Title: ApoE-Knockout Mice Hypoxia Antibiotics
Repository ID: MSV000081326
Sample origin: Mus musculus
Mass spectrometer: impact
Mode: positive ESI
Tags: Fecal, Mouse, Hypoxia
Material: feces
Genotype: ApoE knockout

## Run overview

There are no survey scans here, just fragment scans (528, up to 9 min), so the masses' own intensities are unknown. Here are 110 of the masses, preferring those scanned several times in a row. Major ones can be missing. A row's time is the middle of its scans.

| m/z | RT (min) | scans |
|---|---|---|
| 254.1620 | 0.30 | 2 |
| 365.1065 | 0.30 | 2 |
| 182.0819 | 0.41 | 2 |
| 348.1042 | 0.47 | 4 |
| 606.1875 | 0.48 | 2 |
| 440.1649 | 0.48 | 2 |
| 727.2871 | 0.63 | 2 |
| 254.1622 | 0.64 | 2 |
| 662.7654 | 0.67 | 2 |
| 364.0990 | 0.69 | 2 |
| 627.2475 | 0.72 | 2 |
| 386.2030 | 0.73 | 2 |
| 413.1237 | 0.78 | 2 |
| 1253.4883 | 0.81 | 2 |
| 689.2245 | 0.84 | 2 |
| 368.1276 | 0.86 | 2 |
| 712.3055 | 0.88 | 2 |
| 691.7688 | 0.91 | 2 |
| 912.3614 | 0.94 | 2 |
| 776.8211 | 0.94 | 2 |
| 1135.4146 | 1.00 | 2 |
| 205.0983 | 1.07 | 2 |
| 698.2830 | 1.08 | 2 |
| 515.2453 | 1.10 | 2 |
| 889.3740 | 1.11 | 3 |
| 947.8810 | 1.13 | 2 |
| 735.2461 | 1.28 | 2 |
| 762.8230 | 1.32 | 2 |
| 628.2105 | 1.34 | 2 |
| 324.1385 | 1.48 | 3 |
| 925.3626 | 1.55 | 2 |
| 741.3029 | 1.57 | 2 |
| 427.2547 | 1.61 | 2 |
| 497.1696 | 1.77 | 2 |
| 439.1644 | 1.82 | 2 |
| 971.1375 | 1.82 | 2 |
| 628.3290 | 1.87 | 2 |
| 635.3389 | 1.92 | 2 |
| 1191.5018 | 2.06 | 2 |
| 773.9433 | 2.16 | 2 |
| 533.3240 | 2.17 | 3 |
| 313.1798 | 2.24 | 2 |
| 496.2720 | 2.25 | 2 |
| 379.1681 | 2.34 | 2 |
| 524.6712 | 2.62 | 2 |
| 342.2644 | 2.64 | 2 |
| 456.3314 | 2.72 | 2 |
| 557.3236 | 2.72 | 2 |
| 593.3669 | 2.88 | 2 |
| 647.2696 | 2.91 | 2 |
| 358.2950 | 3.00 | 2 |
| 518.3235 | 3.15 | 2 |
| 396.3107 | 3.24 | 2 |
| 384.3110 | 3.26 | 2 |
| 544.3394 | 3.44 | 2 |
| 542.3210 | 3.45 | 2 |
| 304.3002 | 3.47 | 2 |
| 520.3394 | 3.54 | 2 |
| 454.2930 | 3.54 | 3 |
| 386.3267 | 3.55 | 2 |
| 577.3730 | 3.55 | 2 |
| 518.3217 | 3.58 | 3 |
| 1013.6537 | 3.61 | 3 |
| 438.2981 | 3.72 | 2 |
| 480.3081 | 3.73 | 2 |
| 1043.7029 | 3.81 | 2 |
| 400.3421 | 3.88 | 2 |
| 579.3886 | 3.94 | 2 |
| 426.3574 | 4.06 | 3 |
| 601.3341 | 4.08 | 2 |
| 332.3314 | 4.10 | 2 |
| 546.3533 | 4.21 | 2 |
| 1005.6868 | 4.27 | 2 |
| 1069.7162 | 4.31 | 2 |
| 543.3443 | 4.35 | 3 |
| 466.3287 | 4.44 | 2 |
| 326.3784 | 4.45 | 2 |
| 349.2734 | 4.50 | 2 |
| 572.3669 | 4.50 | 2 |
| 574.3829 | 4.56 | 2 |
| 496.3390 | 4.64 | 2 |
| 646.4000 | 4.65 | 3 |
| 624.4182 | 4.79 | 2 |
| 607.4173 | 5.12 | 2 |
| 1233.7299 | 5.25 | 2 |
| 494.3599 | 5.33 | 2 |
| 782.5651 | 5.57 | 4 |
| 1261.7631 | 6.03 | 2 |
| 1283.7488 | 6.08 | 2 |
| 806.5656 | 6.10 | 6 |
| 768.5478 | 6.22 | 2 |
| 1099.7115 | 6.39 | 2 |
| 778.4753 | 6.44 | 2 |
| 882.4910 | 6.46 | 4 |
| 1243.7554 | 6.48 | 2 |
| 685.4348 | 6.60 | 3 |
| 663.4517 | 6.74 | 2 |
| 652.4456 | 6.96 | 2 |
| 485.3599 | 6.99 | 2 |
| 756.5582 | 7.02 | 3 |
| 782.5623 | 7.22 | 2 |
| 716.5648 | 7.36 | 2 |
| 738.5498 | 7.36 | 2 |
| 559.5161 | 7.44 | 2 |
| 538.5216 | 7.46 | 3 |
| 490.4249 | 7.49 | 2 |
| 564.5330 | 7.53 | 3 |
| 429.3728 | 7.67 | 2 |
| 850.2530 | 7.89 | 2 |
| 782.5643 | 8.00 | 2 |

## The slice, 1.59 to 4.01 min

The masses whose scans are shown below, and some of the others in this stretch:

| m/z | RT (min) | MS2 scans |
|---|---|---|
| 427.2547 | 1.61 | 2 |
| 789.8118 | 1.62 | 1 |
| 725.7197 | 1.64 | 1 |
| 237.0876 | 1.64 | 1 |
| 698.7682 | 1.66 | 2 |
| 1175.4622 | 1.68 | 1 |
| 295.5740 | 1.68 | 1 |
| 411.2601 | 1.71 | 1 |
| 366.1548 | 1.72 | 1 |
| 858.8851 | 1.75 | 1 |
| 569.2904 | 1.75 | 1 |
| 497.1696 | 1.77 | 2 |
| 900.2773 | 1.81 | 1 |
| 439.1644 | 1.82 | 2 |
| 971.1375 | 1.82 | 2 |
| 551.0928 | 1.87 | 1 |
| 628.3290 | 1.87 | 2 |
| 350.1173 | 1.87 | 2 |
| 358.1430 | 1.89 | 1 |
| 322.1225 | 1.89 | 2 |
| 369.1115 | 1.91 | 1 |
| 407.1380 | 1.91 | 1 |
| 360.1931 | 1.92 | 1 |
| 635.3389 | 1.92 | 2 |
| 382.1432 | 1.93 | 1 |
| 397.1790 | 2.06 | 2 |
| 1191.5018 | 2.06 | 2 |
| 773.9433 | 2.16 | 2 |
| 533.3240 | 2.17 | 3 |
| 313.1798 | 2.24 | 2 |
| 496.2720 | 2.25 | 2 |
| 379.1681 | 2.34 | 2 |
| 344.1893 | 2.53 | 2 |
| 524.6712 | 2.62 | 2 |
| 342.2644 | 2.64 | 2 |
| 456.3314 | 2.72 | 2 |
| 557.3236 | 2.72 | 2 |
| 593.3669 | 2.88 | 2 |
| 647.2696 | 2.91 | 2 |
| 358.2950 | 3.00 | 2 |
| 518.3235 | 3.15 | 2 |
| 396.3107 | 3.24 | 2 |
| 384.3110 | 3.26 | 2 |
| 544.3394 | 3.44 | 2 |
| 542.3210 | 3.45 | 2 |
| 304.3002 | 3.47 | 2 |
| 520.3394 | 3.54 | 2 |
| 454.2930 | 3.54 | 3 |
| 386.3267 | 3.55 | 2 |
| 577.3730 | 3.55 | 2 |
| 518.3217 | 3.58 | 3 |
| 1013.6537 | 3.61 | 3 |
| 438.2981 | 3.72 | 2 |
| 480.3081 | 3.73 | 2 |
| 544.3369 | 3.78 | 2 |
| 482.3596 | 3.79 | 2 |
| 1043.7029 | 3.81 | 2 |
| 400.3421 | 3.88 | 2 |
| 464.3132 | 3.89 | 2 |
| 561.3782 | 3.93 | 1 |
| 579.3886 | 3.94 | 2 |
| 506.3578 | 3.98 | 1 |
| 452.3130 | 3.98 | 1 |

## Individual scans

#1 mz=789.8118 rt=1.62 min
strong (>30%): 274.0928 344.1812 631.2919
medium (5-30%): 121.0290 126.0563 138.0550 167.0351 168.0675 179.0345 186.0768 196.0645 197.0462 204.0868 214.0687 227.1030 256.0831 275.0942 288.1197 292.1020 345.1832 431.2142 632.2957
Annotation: By mass alone: 126.0563 C6H8NO2+.

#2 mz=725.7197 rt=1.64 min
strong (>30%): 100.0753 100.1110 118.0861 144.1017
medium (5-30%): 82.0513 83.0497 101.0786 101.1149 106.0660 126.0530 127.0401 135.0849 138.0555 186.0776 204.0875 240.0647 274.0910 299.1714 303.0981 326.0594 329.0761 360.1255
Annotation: By mass alone: 118.0861 C5H12NO2+, 106.0660 C7H8N+, 100.1110 C6H14N+.

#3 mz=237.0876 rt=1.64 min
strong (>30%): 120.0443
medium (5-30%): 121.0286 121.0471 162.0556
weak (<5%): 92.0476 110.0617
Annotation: Neutral losses: C2H5NO2 to 162.0556. Fragments: 162.0556 C9H8NO2+, 121.0286 C7H5O2+, 120.0443 C7H6NO+, 110.0617 C6H8NO+. [M+H]+ of C11H12N2O4, probably 2-[(4-acetamidobenzoyl)amino]acetic acid, CC(=O)Nc1ccc(C(=O)NCC(=O)O)cc1. Likely class: Benzene and substituted derivatives.
Structure candidates for C11H12N2O4 [M+H]+, most likely first:
- 2-[(4-acetamidobenzoyl)amino]acetic acid, CC(=O)Nc1ccc(C(=O)NCC(=O)O)cc1, p=0.74
- other, p=0.26

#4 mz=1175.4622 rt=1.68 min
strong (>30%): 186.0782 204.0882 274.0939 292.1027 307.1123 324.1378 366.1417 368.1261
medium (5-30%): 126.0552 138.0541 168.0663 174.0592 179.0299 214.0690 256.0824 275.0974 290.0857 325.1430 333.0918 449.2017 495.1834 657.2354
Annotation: Unassigned.

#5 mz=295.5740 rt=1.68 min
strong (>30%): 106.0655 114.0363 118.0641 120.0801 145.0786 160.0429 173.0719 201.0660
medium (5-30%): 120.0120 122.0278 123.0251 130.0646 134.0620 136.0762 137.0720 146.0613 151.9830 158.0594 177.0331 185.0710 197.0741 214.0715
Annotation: Unassigned.

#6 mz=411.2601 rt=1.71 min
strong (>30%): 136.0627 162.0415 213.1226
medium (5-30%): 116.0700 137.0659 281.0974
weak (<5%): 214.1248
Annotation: [M+H]+ of C20H34N4O5; a weak lead is CC(C)C(N)C(=O)NC(C(=O)N1CCCC1C(=O)N1CCCC1C(=O)O)C(C)C or something close to it. Likely class: Polypeptides.

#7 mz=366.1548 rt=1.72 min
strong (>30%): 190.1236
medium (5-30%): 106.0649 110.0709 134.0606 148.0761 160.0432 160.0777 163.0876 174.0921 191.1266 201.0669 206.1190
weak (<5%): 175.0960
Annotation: Neutral losses: C6H8O6 to 190.1236. Best ion formula, uncertain: C18H24NO7+.
Structure candidates for C18H23NO7 [M+H]+, most likely first:
- CC(C)CC1=CC2C(OC(=O)C3OC(O)(CO)C(O)C3O)=CN=C2C=C1, p=0.11
- other, p=0.89

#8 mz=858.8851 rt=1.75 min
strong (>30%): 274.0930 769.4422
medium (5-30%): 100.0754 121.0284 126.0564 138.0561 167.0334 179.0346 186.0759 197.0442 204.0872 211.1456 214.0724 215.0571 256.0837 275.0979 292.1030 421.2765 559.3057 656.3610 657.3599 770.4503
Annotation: By mass alone: 126.0564 C6H8NO2+.

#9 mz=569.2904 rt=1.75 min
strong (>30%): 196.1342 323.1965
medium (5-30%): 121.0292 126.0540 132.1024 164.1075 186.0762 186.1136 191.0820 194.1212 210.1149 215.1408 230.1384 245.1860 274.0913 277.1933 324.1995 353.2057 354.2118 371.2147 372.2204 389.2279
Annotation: Neutral losses: C12H20O10 to 245.1860. Candidate ion formulas, none certain: C24H45N2O13+ 0.19.

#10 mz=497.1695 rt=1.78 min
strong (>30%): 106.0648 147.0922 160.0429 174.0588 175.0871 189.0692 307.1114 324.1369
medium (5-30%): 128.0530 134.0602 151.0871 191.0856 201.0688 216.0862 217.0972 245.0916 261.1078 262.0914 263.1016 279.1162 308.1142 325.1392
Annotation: Reads as calcium adduct ion (CaC17H35N3O9S+).

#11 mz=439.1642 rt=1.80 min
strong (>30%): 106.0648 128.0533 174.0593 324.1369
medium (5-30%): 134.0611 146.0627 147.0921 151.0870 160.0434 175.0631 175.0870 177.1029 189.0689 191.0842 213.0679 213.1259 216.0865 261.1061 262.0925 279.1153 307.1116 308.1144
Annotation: Likely formula C19H26N4O6S ([M+H]+, ion C19H27N4O6S+). This scan alone may not settle the call.

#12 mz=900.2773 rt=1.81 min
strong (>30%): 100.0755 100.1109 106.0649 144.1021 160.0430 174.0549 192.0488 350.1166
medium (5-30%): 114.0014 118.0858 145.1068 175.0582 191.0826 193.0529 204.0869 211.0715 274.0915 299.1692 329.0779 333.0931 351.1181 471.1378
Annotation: By mass alone: 118.0858 C5H12NO2+, 100.1109 C6H14N+.

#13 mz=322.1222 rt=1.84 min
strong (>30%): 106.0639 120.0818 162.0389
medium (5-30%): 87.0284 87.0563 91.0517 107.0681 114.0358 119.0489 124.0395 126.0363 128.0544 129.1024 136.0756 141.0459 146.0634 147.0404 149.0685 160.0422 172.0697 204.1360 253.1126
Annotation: Likely formula C15H19N3O3S ([M+H]+, ion C15H20N3O3S+). This scan alone may not settle the call.

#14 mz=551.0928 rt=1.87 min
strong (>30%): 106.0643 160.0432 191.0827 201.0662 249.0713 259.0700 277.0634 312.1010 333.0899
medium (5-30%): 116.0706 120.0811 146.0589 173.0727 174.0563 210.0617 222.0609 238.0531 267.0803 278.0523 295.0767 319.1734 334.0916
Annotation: By mass alone: 120.0811 C8H10N+, 116.0706 C5H10NO2+.

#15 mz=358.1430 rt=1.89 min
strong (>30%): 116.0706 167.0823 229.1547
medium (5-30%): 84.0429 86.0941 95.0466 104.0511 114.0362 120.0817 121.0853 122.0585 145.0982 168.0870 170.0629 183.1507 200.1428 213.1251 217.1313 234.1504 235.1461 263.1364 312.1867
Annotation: Best ion formula, uncertain: C15H24N3O5S+.
Structure candidates for C15H23N3O5S [M+H]+, most likely first:
- CSCCC(NC(=O)C1CCC(=O)N1)C(=O)N1CCCC1C(=O)O (in silico), p=0.16
- other, p=0.84

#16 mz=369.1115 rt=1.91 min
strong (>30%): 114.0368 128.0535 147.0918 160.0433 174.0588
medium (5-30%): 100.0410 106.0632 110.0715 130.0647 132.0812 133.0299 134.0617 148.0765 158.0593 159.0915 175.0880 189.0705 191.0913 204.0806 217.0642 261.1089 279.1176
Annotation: Assigned product ions: 174.0588 C7H12NO2S+, 160.0433 C6H10NO2S+, 147.0918 C9H11N2+, 132.0812 C9H10N+, 128.0535 C6H10NS+, 114.0368 C5H8NS+. Tentatively CC1(C)SC(C(NC(=O)C(O)c2ccccc2)C(=O)O)NC1C(=O)O (C16H20N2O6S, [M+H]+).
Structure candidates for C16H20N2O6S [M+H]+, most likely first:
- CC1(C)SC(C(NC(=O)C(O)c2ccccc2)C(=O)O)NC1C(=O)O, p=0.60
- Penicilloic V Acid, CC1(C)SC(C(NC(=O)COc2ccccc2)C(=O)O)NC1C(=O)O, p=0.03
- other, p=0.37

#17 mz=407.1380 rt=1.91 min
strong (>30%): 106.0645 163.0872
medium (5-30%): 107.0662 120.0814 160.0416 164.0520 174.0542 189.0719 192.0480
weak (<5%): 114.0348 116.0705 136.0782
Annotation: [M+H]+ of C18H22N4O5S; a weak lead is CNC(=O)NC(C(=O)NC1C(=O)N2C1SC(C)(C)C2C(=O)O)c1ccccc1 or something close to it. Likely class: Peptidomimetics.

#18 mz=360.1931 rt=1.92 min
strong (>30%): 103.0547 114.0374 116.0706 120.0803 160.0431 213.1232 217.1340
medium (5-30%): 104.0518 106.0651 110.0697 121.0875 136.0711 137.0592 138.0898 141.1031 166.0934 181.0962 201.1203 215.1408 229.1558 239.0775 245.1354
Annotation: Best ion formula, uncertain: C19H26N3O4+. This scan alone may not settle the call.
Structure candidates for C19H25N3O4 [M+H]+, most likely first:
- Phe-Pro-Pro, NC(Cc1ccccc1)C(=O)N1CCCC1C(=O)N1CCCC1C(=O)O, p=0.25
- Pro-Phe-Pro, O=C(NC(Cc1ccccc1)C(=O)N1CCCC1C(=O)O)C1CCCN1, p=0.08
- other, p=0.67

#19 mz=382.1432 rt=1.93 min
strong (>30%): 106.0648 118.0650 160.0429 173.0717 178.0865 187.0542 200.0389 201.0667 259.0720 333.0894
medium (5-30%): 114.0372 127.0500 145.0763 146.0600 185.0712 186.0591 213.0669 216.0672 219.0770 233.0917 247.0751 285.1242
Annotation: Likely formula C17H23N3O5S ([M+H]+, ion C17H24N3O5S+). Likely class: Carboxylic acids and derivatives. This scan alone may not settle the call.

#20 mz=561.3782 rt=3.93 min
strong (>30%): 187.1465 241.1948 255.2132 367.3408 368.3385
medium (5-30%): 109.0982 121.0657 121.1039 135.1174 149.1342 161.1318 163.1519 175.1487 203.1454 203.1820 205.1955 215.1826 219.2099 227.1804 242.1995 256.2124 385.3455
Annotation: Neutral losses: C6H8O6 to 385.3455. Best ion formula, uncertain: C33H53O7+.

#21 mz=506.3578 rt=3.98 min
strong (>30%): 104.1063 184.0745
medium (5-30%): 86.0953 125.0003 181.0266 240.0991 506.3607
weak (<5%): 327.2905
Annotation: A weak lead: LPC O-18:2, C26H52NO6P, [M+H]+.

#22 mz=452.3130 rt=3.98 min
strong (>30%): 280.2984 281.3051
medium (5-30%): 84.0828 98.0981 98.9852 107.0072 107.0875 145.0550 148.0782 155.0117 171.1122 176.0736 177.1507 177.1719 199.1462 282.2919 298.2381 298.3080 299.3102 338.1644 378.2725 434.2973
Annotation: Best ion formula, uncertain: C22H47NO6P+. This scan alone may not settle the call.

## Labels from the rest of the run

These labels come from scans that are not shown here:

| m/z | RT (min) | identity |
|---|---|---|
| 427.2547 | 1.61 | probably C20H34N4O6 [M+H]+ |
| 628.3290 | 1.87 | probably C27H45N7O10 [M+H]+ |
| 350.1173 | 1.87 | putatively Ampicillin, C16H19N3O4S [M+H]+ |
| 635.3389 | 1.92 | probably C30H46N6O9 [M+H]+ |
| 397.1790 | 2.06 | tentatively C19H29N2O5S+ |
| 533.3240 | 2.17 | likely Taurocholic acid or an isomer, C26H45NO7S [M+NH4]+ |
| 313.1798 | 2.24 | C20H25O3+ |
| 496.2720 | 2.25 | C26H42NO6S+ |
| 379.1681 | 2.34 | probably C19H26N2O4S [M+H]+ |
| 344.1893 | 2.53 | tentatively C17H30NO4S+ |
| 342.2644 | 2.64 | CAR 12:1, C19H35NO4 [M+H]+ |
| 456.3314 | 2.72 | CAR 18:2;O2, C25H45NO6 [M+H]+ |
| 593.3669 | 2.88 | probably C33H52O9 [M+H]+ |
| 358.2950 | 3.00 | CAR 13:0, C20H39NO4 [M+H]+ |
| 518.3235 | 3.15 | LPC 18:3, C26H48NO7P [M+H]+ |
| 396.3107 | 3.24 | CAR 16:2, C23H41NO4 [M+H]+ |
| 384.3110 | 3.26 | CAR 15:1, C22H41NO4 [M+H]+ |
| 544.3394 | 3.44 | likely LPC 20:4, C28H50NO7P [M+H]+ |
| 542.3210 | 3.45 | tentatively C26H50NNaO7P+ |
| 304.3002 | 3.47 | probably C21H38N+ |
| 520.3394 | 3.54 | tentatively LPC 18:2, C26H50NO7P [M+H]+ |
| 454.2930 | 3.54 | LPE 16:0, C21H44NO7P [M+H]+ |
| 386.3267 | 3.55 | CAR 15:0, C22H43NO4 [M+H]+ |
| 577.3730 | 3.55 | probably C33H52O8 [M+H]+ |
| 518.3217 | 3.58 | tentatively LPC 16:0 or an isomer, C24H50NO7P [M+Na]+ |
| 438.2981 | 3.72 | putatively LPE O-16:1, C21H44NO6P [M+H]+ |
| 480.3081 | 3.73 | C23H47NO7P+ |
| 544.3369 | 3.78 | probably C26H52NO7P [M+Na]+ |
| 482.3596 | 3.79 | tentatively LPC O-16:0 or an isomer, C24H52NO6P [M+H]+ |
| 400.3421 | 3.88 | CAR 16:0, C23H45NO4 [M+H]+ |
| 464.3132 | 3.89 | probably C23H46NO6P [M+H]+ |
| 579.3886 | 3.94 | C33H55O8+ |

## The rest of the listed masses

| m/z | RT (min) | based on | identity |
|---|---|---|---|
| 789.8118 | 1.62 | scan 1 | unknown |
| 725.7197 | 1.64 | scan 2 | unknown |
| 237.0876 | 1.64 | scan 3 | likely 2-[(4-acetamidobenzoyl)amino]acetic acid, C11H12N2O4 [M+H]+ |
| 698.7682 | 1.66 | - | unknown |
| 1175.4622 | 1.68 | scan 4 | unknown |
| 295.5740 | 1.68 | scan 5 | unknown |
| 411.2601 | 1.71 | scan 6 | tentatively CC(C)C(N)C(=O)NC(C(=O)N1CCCC1C(=O)N1CCCC1C(=O)O)C(C)C or an isomer, C20H34N4O5 [M+H]+ |
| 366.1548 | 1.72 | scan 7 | tentatively C18H24NO7+ |
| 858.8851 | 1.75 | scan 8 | unknown |
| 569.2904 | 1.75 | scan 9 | unknown |
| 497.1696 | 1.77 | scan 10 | probably a calcium adduct ion |
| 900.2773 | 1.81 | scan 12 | unknown |
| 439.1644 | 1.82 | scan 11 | probably C19H26N4O6S [M+H]+ |
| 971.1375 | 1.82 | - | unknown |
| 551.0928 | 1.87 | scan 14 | unknown |
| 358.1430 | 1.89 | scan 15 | tentatively C15H24N3O5S+ |
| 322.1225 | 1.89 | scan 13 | probably C15H19N3O3S [M+H]+ |
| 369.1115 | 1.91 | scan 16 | tentatively CC1(C)SC(C(NC(=O)C(O)c2ccccc2)C(=O)O)NC1C(=O)O, C16H20N2O6S [M+H]+ |
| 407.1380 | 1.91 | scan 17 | tentatively CNC(=O)NC(C(=O)NC1C(=O)N2C1SC(C)(C)C2C(=O)O)c1ccccc1 or an isomer, C18H22N4O5S [M+H]+ |
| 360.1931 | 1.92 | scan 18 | tentatively C19H26N3O4+ |
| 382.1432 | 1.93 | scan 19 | probably C17H23N3O5S [M+H]+ |
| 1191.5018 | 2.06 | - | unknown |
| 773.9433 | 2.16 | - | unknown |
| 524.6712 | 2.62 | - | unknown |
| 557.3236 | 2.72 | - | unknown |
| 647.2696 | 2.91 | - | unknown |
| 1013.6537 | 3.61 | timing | probably [2M+Na]+ of the molecule that gives 518.3217 (tentatively LPC 16:0 or an isomer) |
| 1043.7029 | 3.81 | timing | probably [2M+H]+ of the molecule that gives 544.3369 (C26H52NO7P) |
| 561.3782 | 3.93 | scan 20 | tentatively C33H53O7+ |
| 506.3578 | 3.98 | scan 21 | tentatively LPC O-18:2, C26H52NO6P [M+H]+ |
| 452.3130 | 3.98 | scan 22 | tentatively C22H47NO6P+ |

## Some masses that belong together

- At 3.58 min, 2 masses probably come from one molecule, tentatively LPC 16:0 or an isomer (C24H50NO7P): 518.3217 [M+Na]+ and 1013.6537 [2M+Na]+.
- At 3.78 min, 2 masses probably come from one molecule, C26H52NO7P: 544.3369 [M+Na]+ and 1043.7029 [2M+H]+.